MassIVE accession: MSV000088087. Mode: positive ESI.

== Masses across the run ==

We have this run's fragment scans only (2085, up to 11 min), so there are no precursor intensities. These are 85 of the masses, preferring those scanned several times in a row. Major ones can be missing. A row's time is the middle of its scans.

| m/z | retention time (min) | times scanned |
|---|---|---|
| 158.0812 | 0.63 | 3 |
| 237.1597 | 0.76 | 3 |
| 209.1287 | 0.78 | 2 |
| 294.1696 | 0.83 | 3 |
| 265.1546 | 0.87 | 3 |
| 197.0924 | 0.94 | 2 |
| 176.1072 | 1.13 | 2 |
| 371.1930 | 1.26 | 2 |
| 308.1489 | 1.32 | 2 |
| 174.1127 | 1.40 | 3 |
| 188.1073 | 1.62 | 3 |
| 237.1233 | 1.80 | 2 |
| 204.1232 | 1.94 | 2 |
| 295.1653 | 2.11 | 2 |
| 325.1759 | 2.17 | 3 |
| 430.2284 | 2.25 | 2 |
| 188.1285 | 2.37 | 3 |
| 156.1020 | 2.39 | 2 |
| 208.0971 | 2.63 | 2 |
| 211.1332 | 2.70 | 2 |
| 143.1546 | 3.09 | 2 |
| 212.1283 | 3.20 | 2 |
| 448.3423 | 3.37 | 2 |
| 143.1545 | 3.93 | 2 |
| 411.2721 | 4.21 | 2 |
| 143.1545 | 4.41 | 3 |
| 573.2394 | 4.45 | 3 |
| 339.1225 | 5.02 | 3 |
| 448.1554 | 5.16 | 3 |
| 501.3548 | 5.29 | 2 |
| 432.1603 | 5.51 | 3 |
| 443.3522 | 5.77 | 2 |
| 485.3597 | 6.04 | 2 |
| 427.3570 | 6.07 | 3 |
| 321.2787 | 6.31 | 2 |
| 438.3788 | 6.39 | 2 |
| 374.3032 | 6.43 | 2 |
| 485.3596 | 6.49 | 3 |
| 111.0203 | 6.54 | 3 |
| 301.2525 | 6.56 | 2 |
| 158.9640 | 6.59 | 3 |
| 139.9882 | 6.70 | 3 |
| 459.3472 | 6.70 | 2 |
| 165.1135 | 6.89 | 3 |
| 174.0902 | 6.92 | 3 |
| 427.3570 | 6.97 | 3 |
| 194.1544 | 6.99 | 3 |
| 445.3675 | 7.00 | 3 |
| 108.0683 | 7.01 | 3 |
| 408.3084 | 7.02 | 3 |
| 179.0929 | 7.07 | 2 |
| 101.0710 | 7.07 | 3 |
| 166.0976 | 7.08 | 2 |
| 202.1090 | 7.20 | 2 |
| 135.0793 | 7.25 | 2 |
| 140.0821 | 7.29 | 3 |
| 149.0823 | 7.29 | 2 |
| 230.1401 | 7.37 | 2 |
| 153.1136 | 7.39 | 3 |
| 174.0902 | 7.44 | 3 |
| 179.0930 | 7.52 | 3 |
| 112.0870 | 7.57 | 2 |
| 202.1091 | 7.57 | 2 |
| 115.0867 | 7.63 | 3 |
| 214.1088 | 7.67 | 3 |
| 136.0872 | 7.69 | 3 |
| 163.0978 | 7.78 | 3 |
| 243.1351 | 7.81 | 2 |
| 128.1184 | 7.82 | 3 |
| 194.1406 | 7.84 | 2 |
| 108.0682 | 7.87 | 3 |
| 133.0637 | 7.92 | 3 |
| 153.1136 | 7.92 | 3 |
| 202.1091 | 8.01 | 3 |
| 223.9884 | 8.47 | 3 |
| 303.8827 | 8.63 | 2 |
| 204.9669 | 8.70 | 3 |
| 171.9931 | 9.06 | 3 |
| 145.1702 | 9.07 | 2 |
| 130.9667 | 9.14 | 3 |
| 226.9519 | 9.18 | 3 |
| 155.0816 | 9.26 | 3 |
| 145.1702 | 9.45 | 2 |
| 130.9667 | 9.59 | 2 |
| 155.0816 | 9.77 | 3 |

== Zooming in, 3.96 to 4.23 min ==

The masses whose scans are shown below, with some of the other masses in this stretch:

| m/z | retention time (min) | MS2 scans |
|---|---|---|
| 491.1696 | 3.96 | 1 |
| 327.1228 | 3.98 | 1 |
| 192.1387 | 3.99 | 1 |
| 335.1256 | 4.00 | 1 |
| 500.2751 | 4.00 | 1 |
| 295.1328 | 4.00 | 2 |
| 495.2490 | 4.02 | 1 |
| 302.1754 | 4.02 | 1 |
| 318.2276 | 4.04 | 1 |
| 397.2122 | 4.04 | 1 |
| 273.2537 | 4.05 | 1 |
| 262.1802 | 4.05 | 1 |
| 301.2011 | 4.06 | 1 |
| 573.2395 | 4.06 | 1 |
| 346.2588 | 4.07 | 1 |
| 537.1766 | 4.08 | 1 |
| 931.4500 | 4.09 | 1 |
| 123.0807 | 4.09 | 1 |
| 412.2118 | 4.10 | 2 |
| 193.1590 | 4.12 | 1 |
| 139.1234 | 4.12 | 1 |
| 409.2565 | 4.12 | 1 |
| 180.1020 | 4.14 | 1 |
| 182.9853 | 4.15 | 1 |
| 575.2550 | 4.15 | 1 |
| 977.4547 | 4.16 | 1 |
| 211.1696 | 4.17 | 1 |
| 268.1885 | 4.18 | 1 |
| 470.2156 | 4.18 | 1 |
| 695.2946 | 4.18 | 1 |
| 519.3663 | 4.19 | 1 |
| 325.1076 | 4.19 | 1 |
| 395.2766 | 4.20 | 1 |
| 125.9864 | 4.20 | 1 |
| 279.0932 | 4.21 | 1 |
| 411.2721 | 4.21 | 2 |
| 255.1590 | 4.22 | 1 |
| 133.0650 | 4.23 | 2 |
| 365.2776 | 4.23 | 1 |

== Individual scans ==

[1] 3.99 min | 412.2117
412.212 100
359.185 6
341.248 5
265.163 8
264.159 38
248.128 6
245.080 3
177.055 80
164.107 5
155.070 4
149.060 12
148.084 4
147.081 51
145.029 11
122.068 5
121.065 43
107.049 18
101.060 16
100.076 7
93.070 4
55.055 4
Tentative formulas, best first: C24H30NO5+ 0.86. If C24H30NO5+: peaks explained: 359.185 C21H27O5+, 264.159 C15H22NO3+, 248.128 C14H18NO3+, 245.080 C14H13O4+, 177.055 C10H9O3+, 164.107 C10H14NO+, 155.070 C8H11O3+, 149.060 C9H9O2+, 147.081 C10H11O+, 145.029 C9H5O2+, 121.065 C8H9O+, 107.049 C7H7O+, 101.060 C5H9O2+, 100.076 C5H10NO+, 93.070 C7H9+, 55.055 C4H7+.

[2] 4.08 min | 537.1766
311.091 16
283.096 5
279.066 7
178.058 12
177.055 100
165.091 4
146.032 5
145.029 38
Tentative formulas, best first: C30H25N4O6+ 0.13.

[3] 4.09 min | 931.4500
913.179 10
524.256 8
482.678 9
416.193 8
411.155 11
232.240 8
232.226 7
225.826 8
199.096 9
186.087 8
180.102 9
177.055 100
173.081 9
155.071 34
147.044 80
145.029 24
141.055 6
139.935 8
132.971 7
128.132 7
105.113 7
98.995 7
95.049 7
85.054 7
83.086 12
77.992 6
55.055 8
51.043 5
Fragments with one fitting formula: 173.081 C8H13O4+, 155.071 C8H11O3+, 141.055 C7H9O3+, 95.049 C6H7O+, 83.086 C6H11+, 55.055 C4H7+.

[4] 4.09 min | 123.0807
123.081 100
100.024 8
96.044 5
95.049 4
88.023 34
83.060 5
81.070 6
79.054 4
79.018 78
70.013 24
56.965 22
Ion C8H11O+, likely [M+H]+ of C8H10O; structure open.

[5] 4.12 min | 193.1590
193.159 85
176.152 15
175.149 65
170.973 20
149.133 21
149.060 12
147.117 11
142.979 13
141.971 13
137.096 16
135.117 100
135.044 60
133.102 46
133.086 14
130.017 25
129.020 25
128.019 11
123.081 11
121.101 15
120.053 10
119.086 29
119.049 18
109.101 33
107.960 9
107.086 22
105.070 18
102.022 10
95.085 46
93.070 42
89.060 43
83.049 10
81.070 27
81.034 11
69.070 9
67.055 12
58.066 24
Best ion formula, uncertain: C13H21O+. May be an in-source fragment. Confidence 0.85.
Fragment ions:
  193.159 = C13H21O+ (precursor)
  175.149 = C13H19+ loss of H2O
  149.133 = C11H17+ loss of C2H4O
  147.117 = C11H15+ loss of C2H6O
  137.096 = C9H13O+ loss of C4H8
  135.117 = C10H15+ loss of C3H6O
  133.102 = C10H13+ loss of C3H8O
  123.081 = C8H11O+ loss of C5H10
  121.101 = C9H13+ loss of C4H8O
  119.086 = C9H11+ loss of C4H10O
  109.101 = C8H13+ loss of C5H8O
  107.086 = C8H11+ loss of C5H10O
  105.070 = C8H9+ loss of C5H12O
  95.085 = C7H11+ loss of C6H10O
  93.070 = C7H9+ loss of C6H12O
  83.049 = C5H7O+ loss of C8H14
  81.070 = C6H9+ loss of C7H12O
  81.034 = C5H5O+ loss of C8H16
  69.070 = C5H9+ loss of C8H12O
  67.055 = C5H7+ loss of C8H14O

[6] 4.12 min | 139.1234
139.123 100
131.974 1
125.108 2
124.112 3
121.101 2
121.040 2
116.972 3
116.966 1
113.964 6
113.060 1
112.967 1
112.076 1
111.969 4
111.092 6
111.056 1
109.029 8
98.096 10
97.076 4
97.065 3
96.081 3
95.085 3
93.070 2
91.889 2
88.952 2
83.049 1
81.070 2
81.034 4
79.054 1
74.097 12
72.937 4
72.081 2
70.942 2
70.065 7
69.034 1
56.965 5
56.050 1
Best ion formula, uncertain: C8H15N2+. This spectrum alone may not be enough to confirm it. Confidence 0.73.
Fragment ions:
  139.123 = C8H15N2+ (precursor)
  125.108 = C7H13N2+ loss of CH2
  111.092 = C6H11N2+ loss of C2H4
  98.096 = C6H12N+ loss of C2H3N
  97.076 = C5H9N2+ loss of C3H6
  96.081 = C6H10N+ loss of C2H5N
  95.085 = C7H11+ loss of CH4N2
  93.070 = C7H9+ loss of CH6N2
  81.070 = C6H9+ loss of C2H6N2
  79.054 = C6H7+ loss of C2H8N2
  74.097 = C4H12N+ loss of C4H3N
  72.081 = C4H10N+ loss of C4H5N
  70.065 = C4H8N+ loss of C4H7N
  56.050 = C3H6N+ loss of C5H9N

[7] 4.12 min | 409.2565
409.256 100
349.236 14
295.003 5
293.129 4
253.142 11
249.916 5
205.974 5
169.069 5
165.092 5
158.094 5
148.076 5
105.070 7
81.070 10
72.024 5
Ion C21H38NaO6+, likely [M+Na]+ of C21H38O6; structure open. A better scan would help confirm this. Confidence 0.74.
Fragment ions:
  409.256 = C21H38NaO6+ (precursor)
  349.236 = C19H34NaO4+ loss of C2H4O2
  253.142 = C12H22NaO4+ loss of C9H16O2
  165.092 = C10H13O2+
  105.070 = C8H9+
  81.070 = C6H9+

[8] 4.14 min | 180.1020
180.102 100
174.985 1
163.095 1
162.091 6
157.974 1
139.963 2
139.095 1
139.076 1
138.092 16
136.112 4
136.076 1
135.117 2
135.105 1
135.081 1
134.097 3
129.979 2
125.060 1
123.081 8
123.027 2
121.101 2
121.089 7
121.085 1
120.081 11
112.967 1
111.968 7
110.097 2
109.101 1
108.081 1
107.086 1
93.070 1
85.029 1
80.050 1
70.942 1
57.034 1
Composition C10H14NO2+; not identified further. A better scan would help confirm this. Confidence 0.98.
Fragment ions:
  180.102 = C10H14NO2+ (precursor)
  162.091 = C10H12NO+ loss of H2O
  139.076 = C8H11O2+ loss of C2H3N
  138.092 = C8H12NO+ loss of C2H2O
  136.112 = C9H14N+ loss of CO2
  136.076 = C8H10NO+ loss of C2H4O
  135.081 = C9H11O+ loss of CH3NO
  134.097 = C9H12N+ loss of CH2O2
  125.060 = C7H9O2+ loss of C3H5N
  123.081 = C8H11O+ loss of C2H3NO
  121.101 = C9H13+ loss of CHNO2
  121.089 = C8H11N+•
  120.081 = C8H10N+ loss of C2H4O2
  110.097 = C7H12N+ loss of C3H2O2
  109.101 = C8H13+ loss of C2HNO2
  108.081 = C7H10N+ loss of C3H4O2
  107.086 = C8H11+ loss of C2H3NO2
  93.070 = C7H9+ loss of C3H5NO2
  85.029 = C4H5O2+ loss of C6H9N
  80.050 = C5H6N+ loss of C5H8O2
  57.034 = C3H5O+ loss of C7H9NO

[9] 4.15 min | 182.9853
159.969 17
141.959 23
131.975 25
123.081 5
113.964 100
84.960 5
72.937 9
Reads as inorganic or metal-containing ion. Confidence 0.80.

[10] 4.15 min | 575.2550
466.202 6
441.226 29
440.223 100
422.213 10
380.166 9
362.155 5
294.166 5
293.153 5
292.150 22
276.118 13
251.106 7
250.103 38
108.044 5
[M+H]+ of C33H35FN2O6. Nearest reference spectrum para-Hydroxyatorvastatin, CC(C)c1c(C(=O)Nc2ccc(O)cc2)c(-c2ccccc2)c(-c2ccc(F)cc2)n1CCC(O)CC(O)CC(=O)O; the fit is partial, so an isomer is as likely. The isomer ortho-Hydroxyatorvastatin (CC(C)c1c(C(=O)Nc2ccccc2O)c(-c2ccccc2)c(-c2ccc(F)cc2)n1CCC(O)CC(O)CC(=O)O) fits about as well.
Fragment ions:
  294.166 = C20H21FN+
  292.150 = C20H19FN+
  276.118 = C19H15FN+
  250.103 = C17H13FN+

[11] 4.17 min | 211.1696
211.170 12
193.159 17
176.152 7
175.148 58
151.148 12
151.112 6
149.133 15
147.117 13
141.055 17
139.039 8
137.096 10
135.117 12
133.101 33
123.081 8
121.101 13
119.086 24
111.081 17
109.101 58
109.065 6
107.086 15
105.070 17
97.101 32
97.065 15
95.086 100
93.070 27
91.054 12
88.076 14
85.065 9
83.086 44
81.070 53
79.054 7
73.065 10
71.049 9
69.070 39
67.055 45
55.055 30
Likely the lipid FA 13:1;O (C13H24O3, [M+H-H2O]+). Confidence 0.73.
Fragment ions:
  211.170 = C13H23O2+ (precursor)
  193.159 = C13H21O+ loss of H2O
  175.148 = C13H19+ loss of 2 H2O
  151.148 = C11H19+ loss of C2H4O2
  151.112 = C10H15O+ loss of C3H8O
  149.133 = C11H17+ loss of C2H6O2
  147.117 = C11H15+
  137.096 = C9H13O+ loss of C4H10O
  135.117 = C10H15+ loss of C3H8O2
  133.101 = C10H13+
  123.081 = C8H11O+ loss of C5H12O
  121.101 = C9H13+ loss of C4H10O2
  111.081 = C7H11O+ loss of C6H12O
  109.101 = C8H13+ loss of C5H10O2
  109.065 = C7H9O+ loss of C6H14O
  107.086 = C8H11+ loss of C5H12O2
  105.070 = C8H9+
  97.101 = C7H13+ loss of C6H10O2
  97.065 = C6H9O+ loss of C7H14O
  95.086 = C7H11+ loss of C6H12O2
  93.070 = C7H9+ loss of C6H14O2
  91.054 = C7H7+
  85.065 = C5H9O+ loss of C8H14O
  83.086 = C6H11+ loss of C7H12O2
  81.070 = C6H9+ loss of C7H14O2
  79.054 = C6H7+ loss of C7H16O2
  73.065 = C4H9O+ loss of C9H14O
  71.049 = C4H7O+ loss of C9H16O
  69.070 = C5H9+ loss of C8H14O2
  67.055 = C5H7+ loss of C8H16O2
  55.055 = C4H7+ loss of C9H16O2

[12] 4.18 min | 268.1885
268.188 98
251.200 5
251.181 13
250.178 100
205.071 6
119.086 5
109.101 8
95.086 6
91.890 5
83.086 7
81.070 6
Tentative formulas, best first: C13H27NNaO3+ 0.22. Losses from the precursor: H2O to 250.178. Fragments with one fitting formula: 83.086 C6H11+.

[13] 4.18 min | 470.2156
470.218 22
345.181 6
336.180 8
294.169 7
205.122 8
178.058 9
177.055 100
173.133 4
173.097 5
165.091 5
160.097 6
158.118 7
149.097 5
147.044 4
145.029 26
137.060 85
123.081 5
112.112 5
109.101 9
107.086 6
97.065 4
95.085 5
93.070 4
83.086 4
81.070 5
Best ion formula, uncertain: C26H32NO7+. Confidence 0.72.
Fragment ions:
  470.218 = C26H32NO7+ (precursor)
  336.180 = C18H26NO5+ loss of C8H6O2
  294.169 = C16H24NO4+ loss of C10H8O3
  205.122 = C13H17O2+
  177.055 = C10H9O3+
  173.133 = C13H17+
  173.097 = C12H13O+
  165.091 = C10H13O2+
  160.097 = C7H14NO3+
  158.118 = C8H16NO2+
  149.097 = C10H13O+
  147.044 = C9H7O2+
  145.029 = C9H5O2+
  137.060 = C8H9O2+
  123.081 = C8H11O+
  112.112 = C7H14N+
  109.101 = C8H13+
  107.086 = C8H11+
  97.065 = C6H9O+
  95.085 = C7H11+
  93.070 = C7H9+
  83.086 = C6H11+
  81.070 = C6H9+

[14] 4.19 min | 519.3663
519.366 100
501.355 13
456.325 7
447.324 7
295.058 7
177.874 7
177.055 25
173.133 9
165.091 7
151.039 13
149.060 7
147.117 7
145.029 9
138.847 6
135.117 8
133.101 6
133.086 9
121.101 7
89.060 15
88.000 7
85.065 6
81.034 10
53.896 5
Tentative formulas, best first: C29H52NaO6+ 0.13. Losses from the precursor: H2O to 501.355. Fragments with one fitting formula: 173.133 C13H17+, 165.091 C10H13O2+, 147.117 C11H15+, 135.117 C10H15+, 133.101 C10H13+, 133.086 C6H13O3+, 121.101 C9H13+, 89.060 C4H9O2+, 85.065 C5H9O+, 81.034 C5H5O+.

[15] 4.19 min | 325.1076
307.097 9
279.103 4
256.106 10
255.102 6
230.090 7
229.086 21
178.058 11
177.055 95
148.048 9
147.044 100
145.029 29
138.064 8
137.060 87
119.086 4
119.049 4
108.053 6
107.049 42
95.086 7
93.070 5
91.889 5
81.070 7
Best ion formula, uncertain: C19H17O5+. A better scan would help confirm this. Confidence 0.55.
Candidates for C19H16O5 [M+H]+, with the chance of each:
  0.28 O=C(C=Cc1ccc(O)cc1)CC(=O)C=Cc1ccc(O)c(O)c1
  0.03 O=C(C=Cc1ccccc1O)C=C(O)C=Cc1ccc(O)c(O)c1
  0.69 other
Fragment ions:
  307.097 = C19H15O4+ loss of H2O
  279.103 = C18H15O3+ loss of CH2O2
  255.102 = C16H15O3+ loss of C3H2O2
  229.086 = C14H13O3+ loss of C5H4O2
  177.055 = C10H9O3+ loss of C9H8O2
  147.044 = C9H7O2+ loss of C10H10O3
  145.029 = C9H5O2+ loss of C10H12O3
  137.060 = C8H9O2+ loss of C11H8O3
  119.086 = C9H11+
  119.049 = C8H7O+
  107.049 = C7H7O+
  95.086 = C7H11+
  93.070 = C7H9+
  81.070 = C6H9+

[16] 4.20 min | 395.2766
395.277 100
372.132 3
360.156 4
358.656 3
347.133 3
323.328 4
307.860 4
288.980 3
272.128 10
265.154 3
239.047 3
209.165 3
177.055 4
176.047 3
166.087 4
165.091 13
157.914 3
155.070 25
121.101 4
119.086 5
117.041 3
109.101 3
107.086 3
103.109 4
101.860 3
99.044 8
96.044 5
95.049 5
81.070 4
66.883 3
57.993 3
Fragments with one fitting formula: 165.091 C10H13O2+, 155.070 C8H11O3+, 121.101 C9H13+, 119.086 C9H11+, 109.101 C8H13+, 107.086 C8H11+, 99.044 C5H7O2+, 96.044 C5H6NO+, 95.049 C6H7O+, 81.070 C6H9+.

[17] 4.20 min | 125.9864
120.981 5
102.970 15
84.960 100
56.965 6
Likely calcium adduct ion: CaC3H4NO2+. Confidence 0.65.

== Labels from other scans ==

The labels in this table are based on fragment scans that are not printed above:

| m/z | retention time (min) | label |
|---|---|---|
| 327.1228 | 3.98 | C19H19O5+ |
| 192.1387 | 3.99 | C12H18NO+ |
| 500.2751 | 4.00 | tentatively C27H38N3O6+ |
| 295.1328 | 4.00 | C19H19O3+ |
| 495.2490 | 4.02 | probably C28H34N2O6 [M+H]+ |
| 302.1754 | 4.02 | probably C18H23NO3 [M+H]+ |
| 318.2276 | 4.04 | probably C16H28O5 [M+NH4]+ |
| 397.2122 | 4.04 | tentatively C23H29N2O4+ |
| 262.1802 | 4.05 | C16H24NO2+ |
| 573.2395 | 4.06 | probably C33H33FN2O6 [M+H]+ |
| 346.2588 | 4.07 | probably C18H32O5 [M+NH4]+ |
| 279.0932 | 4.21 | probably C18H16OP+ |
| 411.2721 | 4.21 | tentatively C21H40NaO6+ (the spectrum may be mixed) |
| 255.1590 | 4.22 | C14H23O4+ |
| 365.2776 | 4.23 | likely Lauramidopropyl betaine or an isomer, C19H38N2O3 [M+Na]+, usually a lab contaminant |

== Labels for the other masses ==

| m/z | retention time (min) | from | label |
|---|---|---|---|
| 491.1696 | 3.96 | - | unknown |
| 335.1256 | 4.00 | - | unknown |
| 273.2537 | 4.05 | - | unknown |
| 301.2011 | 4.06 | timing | probably [M+H]+ of the molecule that gives 318.2276 (C16H28O5) |
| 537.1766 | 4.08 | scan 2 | unknown |
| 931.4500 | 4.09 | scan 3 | unknown |
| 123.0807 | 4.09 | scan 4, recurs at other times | probably C8H10O [M+H]+ (perhaps background, or a peak's tail) |
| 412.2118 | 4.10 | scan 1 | unknown |
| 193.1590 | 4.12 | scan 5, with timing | probably [M+H-2H2O]+ of the molecule that gives 211.1696 (likely FA 13:1;O) |
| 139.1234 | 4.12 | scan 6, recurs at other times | tentatively C8H15N2+ (perhaps background, or a peak's tail) |
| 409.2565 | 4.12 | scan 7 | probably C21H38O6 [M+Na]+ |
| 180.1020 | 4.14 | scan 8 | probably C10H14NO2+ |
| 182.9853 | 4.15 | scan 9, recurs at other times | probably an inorganic or metal-containing ion (perhaps background, or a peak's tail) |
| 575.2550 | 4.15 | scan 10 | tentatively para-Hydroxyatorvastatin or an isomer, C33H35FN2O6 [M+H]+ |
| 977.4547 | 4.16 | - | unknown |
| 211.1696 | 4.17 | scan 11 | likely FA 13:1;O, C13H24O3 [M+H-H2O]+ |
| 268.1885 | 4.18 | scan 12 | unknown |
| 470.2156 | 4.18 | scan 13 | tentatively C26H32NO7+ |
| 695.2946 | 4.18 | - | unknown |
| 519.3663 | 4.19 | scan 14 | unknown |
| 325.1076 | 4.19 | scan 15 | tentatively C19H17O5+ |
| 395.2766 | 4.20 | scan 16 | unknown |
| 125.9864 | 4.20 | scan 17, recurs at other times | probably a calcium adduct ion (perhaps background, or a peak's tail) |
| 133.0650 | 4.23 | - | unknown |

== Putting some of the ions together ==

- At 4.04 min, 2 masses probably come from one molecule, C16H28O5: 318.2276 [M+NH4]+ and 301.2011 [M+H]+.
- At 4.17 min, 2 masses probably come from one molecule, likely FA 13:1;O (C13H24O3): 211.1696 [M+H-H2O]+ and 193.1590 [M+H-2H2O]+.